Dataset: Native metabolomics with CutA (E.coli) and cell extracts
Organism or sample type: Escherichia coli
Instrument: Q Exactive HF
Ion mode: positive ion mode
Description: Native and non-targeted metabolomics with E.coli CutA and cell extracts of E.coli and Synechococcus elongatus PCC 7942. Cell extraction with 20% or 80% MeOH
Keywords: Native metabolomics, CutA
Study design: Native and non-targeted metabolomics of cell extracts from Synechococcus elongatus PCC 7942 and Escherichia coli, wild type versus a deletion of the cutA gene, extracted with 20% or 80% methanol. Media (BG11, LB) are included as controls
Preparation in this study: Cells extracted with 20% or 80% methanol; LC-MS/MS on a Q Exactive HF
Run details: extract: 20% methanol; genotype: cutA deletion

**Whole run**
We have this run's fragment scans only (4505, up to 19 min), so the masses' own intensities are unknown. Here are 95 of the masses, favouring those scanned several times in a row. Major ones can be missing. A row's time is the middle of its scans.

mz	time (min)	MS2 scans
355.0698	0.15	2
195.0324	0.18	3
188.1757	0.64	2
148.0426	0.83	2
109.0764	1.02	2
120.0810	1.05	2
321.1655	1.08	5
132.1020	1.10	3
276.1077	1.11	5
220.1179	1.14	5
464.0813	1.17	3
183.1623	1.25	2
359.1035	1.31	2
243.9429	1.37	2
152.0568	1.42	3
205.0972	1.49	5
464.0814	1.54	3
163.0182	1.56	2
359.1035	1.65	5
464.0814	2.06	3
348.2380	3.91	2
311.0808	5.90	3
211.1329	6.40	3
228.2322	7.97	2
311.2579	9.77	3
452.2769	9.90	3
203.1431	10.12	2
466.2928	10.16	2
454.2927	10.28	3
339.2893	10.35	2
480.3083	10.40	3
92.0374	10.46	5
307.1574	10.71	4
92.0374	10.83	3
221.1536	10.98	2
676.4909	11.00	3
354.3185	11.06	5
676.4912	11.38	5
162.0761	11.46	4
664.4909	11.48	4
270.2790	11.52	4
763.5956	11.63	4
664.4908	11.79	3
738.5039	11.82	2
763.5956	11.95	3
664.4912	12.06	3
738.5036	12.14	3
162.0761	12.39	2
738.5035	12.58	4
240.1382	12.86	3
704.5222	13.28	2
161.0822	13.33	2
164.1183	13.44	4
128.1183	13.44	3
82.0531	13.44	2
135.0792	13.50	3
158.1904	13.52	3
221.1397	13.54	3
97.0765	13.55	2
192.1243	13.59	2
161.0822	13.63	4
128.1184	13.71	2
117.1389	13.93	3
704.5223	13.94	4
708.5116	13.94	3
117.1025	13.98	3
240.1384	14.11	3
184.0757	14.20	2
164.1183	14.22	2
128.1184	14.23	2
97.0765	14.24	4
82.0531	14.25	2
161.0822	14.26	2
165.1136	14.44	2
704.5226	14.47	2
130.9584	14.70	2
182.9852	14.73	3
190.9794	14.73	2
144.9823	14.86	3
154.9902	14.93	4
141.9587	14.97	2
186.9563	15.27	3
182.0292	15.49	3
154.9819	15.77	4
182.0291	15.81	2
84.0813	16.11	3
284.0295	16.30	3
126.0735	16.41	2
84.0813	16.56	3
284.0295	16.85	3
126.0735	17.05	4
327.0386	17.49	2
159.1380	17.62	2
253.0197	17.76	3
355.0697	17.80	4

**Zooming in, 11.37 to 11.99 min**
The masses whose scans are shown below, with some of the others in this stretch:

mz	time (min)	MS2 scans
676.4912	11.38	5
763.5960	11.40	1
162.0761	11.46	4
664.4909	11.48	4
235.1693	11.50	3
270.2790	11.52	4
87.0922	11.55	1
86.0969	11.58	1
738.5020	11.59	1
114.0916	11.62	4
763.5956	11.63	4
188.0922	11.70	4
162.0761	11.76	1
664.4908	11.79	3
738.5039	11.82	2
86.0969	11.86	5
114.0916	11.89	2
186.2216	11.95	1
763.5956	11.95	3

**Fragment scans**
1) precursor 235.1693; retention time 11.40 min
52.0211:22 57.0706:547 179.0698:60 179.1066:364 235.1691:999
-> Likely formula C15H22O2 ([M+H]+, ion C15H23O2+). Confidence 0.85.
Annotated peaks:
235.1691 C15H23O2+ precursor
179.1066 C11H15O2+ loss of C4H8
57.0706 C4H9+ loss of C11H14O2
Possible structures for C15H22O2 [M+H]+ (probability):
0.44 3,5-Ditert-butyl-4-hydroxybenzaldehyde, CC(C)(C)c1cc(C=O)cc(C(C)(C)C)c1O
0.09 3,5-Di-tert-butylsalicylaldehyde, CC(C)(C)c1cc(C=O)c(O)c(C(C)(C)C)c1
0.04 2-methylpropyl 4-tert-butylbenzoate, CC(C)COC(=O)c1ccc(C(C)(C)C)cc1
0.43 not listed

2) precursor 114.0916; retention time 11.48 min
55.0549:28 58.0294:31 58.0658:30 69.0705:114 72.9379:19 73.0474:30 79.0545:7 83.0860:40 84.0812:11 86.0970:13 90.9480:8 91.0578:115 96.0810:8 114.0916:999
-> Likely formula C6H11NO ([M+H]+, ion C6H12NO+). Confidence 0.96.
Annotated peaks:
114.0916 C6H12NO+ precursor
96.0810 C6H10N+ loss of H2O
86.0970 C5H12N+ loss of CO
84.0812 C5H10N+ loss of CH2O
79.0545 C6H7+ loss of H2O + NH3
69.0705 C5H9+ loss of CH3NO
58.0658 C3H8N+ loss of C3H4O
58.0294 C2H4NO+ loss of C4H8
55.0549 C4H7+ loss of C2H5NO
Possible structures for C6H11NO [M+H]+ (probability):
0.37 N-Formylpiperidine, O=CN1CCCCC1
0.10 Caprolactam, OC1=NCCCCC1
0.53 not listed

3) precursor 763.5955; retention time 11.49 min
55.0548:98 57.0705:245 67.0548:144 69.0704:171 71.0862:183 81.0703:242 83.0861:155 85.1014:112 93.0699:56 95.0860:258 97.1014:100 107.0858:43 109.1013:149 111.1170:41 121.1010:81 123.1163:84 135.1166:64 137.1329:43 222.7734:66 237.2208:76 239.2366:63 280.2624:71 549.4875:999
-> A weak lead: PE 36:1, C41H80NO8P, [M+NH4]+. Confidence 0.67.
Annotated peaks:
549.4875 C35H65O4+
239.2366 C16H31O+
137.1329 C10H17+
135.1166 C10H15+
123.1163 C9H15+
121.1010 C9H13+
111.1170 C8H15+
109.1013 C8H13+
107.0858 C8H11+
97.1014 C7H13+
95.0860 C7H11+
93.0699 C7H9+
85.1014 C6H13+
83.0861 C6H11+
81.0703 C6H9+
71.0862 C5H11+
69.0704 C5H9+
67.0548 C5H7+
57.0705 C4H9+
55.0548 C4H7+

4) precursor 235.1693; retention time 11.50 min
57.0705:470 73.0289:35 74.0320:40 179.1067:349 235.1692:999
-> Likely formula C15H22O2 ([M+H]+, ion C15H23O2+). Confidence 0.88.
Annotated peaks:
235.1692 C15H23O2+ precursor
179.1067 C11H15O2+ loss of C4H8
73.0289 C3H5O2+ loss of C12H18
57.0705 C4H9+ loss of C11H14O2
Possible structures for C15H22O2 [M+H]+ (probability):
0.44 3,5-Ditert-butyl-4-hydroxybenzaldehyde, CC(C)(C)c1cc(C=O)cc(C(C)(C)C)c1O
0.08 3,5-Di-tert-butylsalicylaldehyde, CC(C)(C)c1cc(C=O)c(O)c(C(C)(C)C)c1
0.04 2-methylpropyl 4-tert-butylbenzoate, CC(C)COC(=O)c1ccc(C(C)(C)C)cc1
0.44 not listed

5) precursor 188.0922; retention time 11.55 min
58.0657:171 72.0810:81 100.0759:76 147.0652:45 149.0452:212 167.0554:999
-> Likely siloxane background ion. Confidence 0.95.

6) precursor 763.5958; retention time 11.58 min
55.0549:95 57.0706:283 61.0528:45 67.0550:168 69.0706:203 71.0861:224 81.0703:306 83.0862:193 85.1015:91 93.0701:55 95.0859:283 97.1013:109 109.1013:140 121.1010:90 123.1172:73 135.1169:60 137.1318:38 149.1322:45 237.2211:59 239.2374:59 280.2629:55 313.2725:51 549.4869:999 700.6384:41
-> Best ion formula, uncertain: C41H84N2O8P+. Confidence 0.67.
Annotated peaks:
239.2374 C16H31O+
237.2211 C16H29O+
149.1322 C11H17+
135.1169 C10H15+
123.1172 C9H15+
121.1010 C9H13+
109.1013 C8H13+
97.1013 C7H13+
95.0859 C7H11+
93.0701 C7H9+
85.1015 C6H13+
83.0862 C6H11+
81.0703 C6H9+
71.0861 C5H11+
69.0706 C5H9+
67.0550 C5H7+
57.0706 C4H9+
55.0549 C4H7+

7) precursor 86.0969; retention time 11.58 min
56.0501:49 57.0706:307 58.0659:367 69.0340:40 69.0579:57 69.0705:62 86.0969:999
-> Likely formula C5H11N ([M+H]+, ion C5H12N+). Confidence 0.87.
Annotated peaks:
86.0969 C5H12N+ precursor
69.0705 C5H9+ loss of NH3
58.0659 C3H8N+ loss of C2H4
57.0706 C4H9+ loss of CH3N
56.0501 C3H6N+ loss of C2H6
Possible structures for C5H11N [M+H]+ (probability):
0.08 1-ethyl-2-methylaziridine, CCN1CC1C
0.04 1,2-dimethylcyclopropan-1-amine, CC1CC1(C)N
0.03 2-ethyl-3-methylaziridine, CCC1NC1C
0.85 not listed

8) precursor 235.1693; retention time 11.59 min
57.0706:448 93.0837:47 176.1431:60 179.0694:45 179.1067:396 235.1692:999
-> Likely formula C15H22O2 ([M+H]+, ion C15H23O2+). Confidence 0.87.
Annotated peaks:
235.1692 C15H23O2+ precursor
179.1067 C11H15O2+ loss of C4H8
57.0706 C4H9+ loss of C11H14O2
Possible structures for C15H22O2 [M+H]+ (probability):
0.44 3,5-Ditert-butyl-4-hydroxybenzaldehyde, CC(C)(C)c1cc(C=O)cc(C(C)(C)C)c1O
0.09 3,5-Di-tert-butylsalicylaldehyde, CC(C)(C)c1cc(C=O)c(O)c(C(C)(C)C)c1
0.04 2-methylpropyl 4-tert-butylbenzoate, CC(C)COC(=O)c1ccc(C(C)(C)C)cc1
0.43 not listed

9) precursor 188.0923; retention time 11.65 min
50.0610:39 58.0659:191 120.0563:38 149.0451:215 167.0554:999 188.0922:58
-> Likely siloxane background ion. Confidence 0.95.

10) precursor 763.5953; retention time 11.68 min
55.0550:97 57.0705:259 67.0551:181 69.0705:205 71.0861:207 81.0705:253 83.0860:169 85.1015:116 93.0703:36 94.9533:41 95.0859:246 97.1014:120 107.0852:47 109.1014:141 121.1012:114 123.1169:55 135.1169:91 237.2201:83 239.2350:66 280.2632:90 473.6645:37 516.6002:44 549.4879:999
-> A weak lead: PE 36:1, C41H80NO8P, [M+NH4]+. Confidence 0.67.
Annotated peaks:
549.4879 C35H65O4+
280.2632 C18H34NO+
135.1169 C10H15+
123.1169 C9H15+
121.1012 C9H13+
109.1014 C8H13+
107.0852 C8H11+
97.1014 C7H13+
95.0859 C7H11+
94.9533 O4P+
85.1015 C6H13+
83.0860 C6H11+
81.0705 C6H9+
71.0861 C5H11+
69.0705 C5H9+
67.0551 C5H7+
57.0705 C4H9+
55.0550 C4H7+

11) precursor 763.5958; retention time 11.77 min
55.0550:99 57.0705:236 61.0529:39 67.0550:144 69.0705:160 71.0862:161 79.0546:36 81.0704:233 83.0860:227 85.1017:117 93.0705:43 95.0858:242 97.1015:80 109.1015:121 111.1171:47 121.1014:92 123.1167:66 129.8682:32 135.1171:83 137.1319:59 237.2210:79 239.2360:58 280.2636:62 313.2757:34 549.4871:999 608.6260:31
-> Best ion formula, uncertain: C41H84N2O8P+. Confidence 0.67.
Annotated peaks:
280.2636 C18H34NO+
237.2210 C16H29O+
137.1319 C10H17+
135.1171 C10H15+
123.1167 C9H15+
121.1014 C9H13+
111.1171 C8H15+
109.1015 C8H13+
97.1015 C7H13+
95.0858 C7H11+
93.0705 C7H9+
85.1017 C6H13+
83.0860 C6H11+
81.0704 C6H9+
71.0862 C5H11+
69.0705 C5H9+
67.0550 C5H7+
57.0705 C4H9+
55.0550 C4H7+

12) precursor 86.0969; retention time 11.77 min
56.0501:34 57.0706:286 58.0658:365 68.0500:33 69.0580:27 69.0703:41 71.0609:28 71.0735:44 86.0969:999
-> Likely formula C5H11N ([M+H]+, ion C5H12N+). Confidence 0.87.
Annotated peaks:
86.0969 C5H12N+ precursor
69.0703 C5H9+ loss of NH3
58.0658 C3H8N+ loss of C2H4
57.0706 C4H9+ loss of CH3N
56.0501 C3H6N+ loss of C2H6
Possible structures for C5H11N [M+H]+ (probability):
0.08 1-ethyl-2-methylaziridine, CCN1CC1C
0.04 1,2-dimethylcyclopropan-1-amine, CC1CC1(C)N
0.03 2-ethyl-3-methylaziridine, CCC1NC1C
0.85 not listed

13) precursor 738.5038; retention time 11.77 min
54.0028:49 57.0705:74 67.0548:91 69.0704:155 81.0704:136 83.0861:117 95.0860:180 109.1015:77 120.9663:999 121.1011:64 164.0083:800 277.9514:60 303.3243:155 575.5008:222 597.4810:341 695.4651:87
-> Ion formula C39H74NNaO8P+; adduct and structure open. Confidence 0.93.
Annotated peaks:
695.4651 C37H69NaO8P+ loss of C2H5N
575.5008 C35H68NaO4+ loss of C4H6NO4P
164.0083 C2H8NNaO4P+
121.1011 C9H13+
109.1015 C8H13+
95.0860 C7H11+
83.0861 C6H11+
81.0704 C6H9+
69.0704 C5H9+
67.0548 C5H7+
57.0705 C4H9+

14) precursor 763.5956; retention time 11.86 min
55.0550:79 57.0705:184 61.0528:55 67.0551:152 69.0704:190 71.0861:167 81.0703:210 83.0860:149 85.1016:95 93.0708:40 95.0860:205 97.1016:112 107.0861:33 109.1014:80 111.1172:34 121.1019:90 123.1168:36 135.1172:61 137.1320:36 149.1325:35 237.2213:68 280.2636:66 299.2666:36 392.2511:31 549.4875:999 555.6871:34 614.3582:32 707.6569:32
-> A weak lead: PE 36:1, C41H80NO8P, [M+NH4]+. Confidence 0.67.
Annotated peaks:
549.4875 C35H65O4+
280.2636 C18H34NO+
237.2213 C16H29O+
135.1172 C10H15+
121.1019 C9H13+
109.1014 C8H13+
97.1016 C7H13+
95.0860 C7H11+
85.1016 C6H13+
83.0860 C6H11+
81.0703 C6H9+
71.0861 C5H11+
69.0704 C5H9+
67.0551 C5H7+
57.0705 C4H9+
55.0550 C4H7+

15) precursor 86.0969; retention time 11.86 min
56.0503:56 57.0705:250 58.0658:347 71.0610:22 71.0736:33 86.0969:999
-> Likely formula C5H11N ([M+H]+, ion C5H12N+). Confidence 0.87.
Annotated peaks:
86.0969 C5H12N+ precursor
58.0658 C3H8N+ loss of C2H4
57.0705 C4H9+ loss of CH3N
56.0503 C3H6N+ loss of C2H6
Possible structures for C5H11N [M+H]+ (probability):
0.08 1-ethyl-2-methylaziridine, CCN1CC1C
0.04 1,2-dimethylcyclopropan-1-amine, CC1CC1(C)N
0.03 2-ethyl-3-methylaziridine, CCC1NC1C
0.85 not listed

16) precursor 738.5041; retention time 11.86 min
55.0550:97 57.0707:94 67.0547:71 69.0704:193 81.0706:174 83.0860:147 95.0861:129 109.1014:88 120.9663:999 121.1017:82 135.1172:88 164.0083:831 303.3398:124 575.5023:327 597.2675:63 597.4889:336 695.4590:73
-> Ion formula C39H74NNaO8P+; adduct and structure open. Confidence 0.93.
Annotated peaks:
575.5023 C35H68NaO4+ loss of C4H6NO4P
164.0083 C2H8NNaO4P+
135.1172 C10H15+
121.1017 C9H13+
109.1014 C8H13+
95.0861 C7H11+
83.0860 C6H11+
81.0706 C6H9+
69.0704 C5H9+
67.0547 C5H7+
57.0707 C4H9+
55.0550 C4H7+

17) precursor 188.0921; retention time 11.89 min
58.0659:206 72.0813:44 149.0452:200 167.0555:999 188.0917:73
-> Likely siloxane background ion. Confidence 0.95.

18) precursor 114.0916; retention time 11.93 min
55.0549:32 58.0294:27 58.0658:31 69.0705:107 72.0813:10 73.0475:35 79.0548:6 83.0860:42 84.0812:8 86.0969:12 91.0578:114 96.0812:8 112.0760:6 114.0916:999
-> Likely formula C6H11NO ([M+H]+, ion C6H12NO+). Confidence 0.96.
Annotated peaks:
114.0916 C6H12NO+ precursor
96.0812 C6H10N+ loss of H2O
86.0969 C5H12N+ loss of CO
84.0812 C5H10N+ loss of CH2O
79.0548 C6H7+ loss of H2O + NH3
72.0813 C4H10N+ loss of C2H2O
69.0705 C5H9+ loss of CH3NO
58.0658 C3H8N+ loss of C3H4O
58.0294 C2H4NO+ loss of C4H8
55.0549 C4H7+ loss of C2H5NO
Possible structures for C6H11NO [M+H]+ (probability):
0.37 N-Formylpiperidine, O=CN1CCCCC1
0.10 Caprolactam, OC1=NCCCCC1
0.53 not listed

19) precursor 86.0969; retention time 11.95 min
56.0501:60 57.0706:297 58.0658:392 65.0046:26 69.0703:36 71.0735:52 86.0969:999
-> Likely formula C5H11N ([M+H]+, ion C5H12N+). Confidence 0.87.
Annotated peaks:
86.0969 C5H12N+ precursor
69.0703 C5H9+ loss of NH3
58.0658 C3H8N+ loss of C2H4
57.0706 C4H9+ loss of CH3N
56.0501 C3H6N+ loss of C2H6
Possible structures for C5H11N [M+H]+ (probability):
0.08 1-ethyl-2-methylaziridine, CCN1CC1C
0.04 1,2-dimethylcyclopropan-1-amine, CC1CC1(C)N
0.03 2-ethyl-3-methylaziridine, CCC1NC1C
0.85 not listed

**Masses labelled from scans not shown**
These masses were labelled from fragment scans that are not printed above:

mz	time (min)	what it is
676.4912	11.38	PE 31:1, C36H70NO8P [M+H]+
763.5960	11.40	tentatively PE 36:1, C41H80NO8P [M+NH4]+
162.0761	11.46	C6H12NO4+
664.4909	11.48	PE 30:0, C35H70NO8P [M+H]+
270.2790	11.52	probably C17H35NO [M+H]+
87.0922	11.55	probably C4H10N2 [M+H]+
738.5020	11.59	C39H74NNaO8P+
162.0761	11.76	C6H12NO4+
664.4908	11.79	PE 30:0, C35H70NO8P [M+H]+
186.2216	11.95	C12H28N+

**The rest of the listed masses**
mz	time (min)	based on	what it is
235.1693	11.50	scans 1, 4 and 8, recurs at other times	probably C15H22O2 [M+H]+ (perhaps background, or a peak's tail)
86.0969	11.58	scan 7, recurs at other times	probably C5H11N [M+H]+ (perhaps background, or a peak's tail)
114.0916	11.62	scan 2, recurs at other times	probably C6H11NO [M+H]+ (perhaps background, or a peak's tail)
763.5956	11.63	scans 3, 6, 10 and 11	tentatively PE 36:1, C41H80NO8P [M+NH4]+
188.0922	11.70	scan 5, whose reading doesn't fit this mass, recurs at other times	no label (perhaps background, or a peak's tail)
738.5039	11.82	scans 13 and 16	C39H74NNaO8P+
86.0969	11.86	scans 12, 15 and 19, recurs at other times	probably C5H11N [M+H]+ (perhaps background, or a peak's tail)
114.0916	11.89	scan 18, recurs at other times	probably C6H11NO [M+H]+ (perhaps background, or a peak's tail)
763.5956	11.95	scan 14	tentatively PE 36:1, C41H80NO8P [M+NH4]+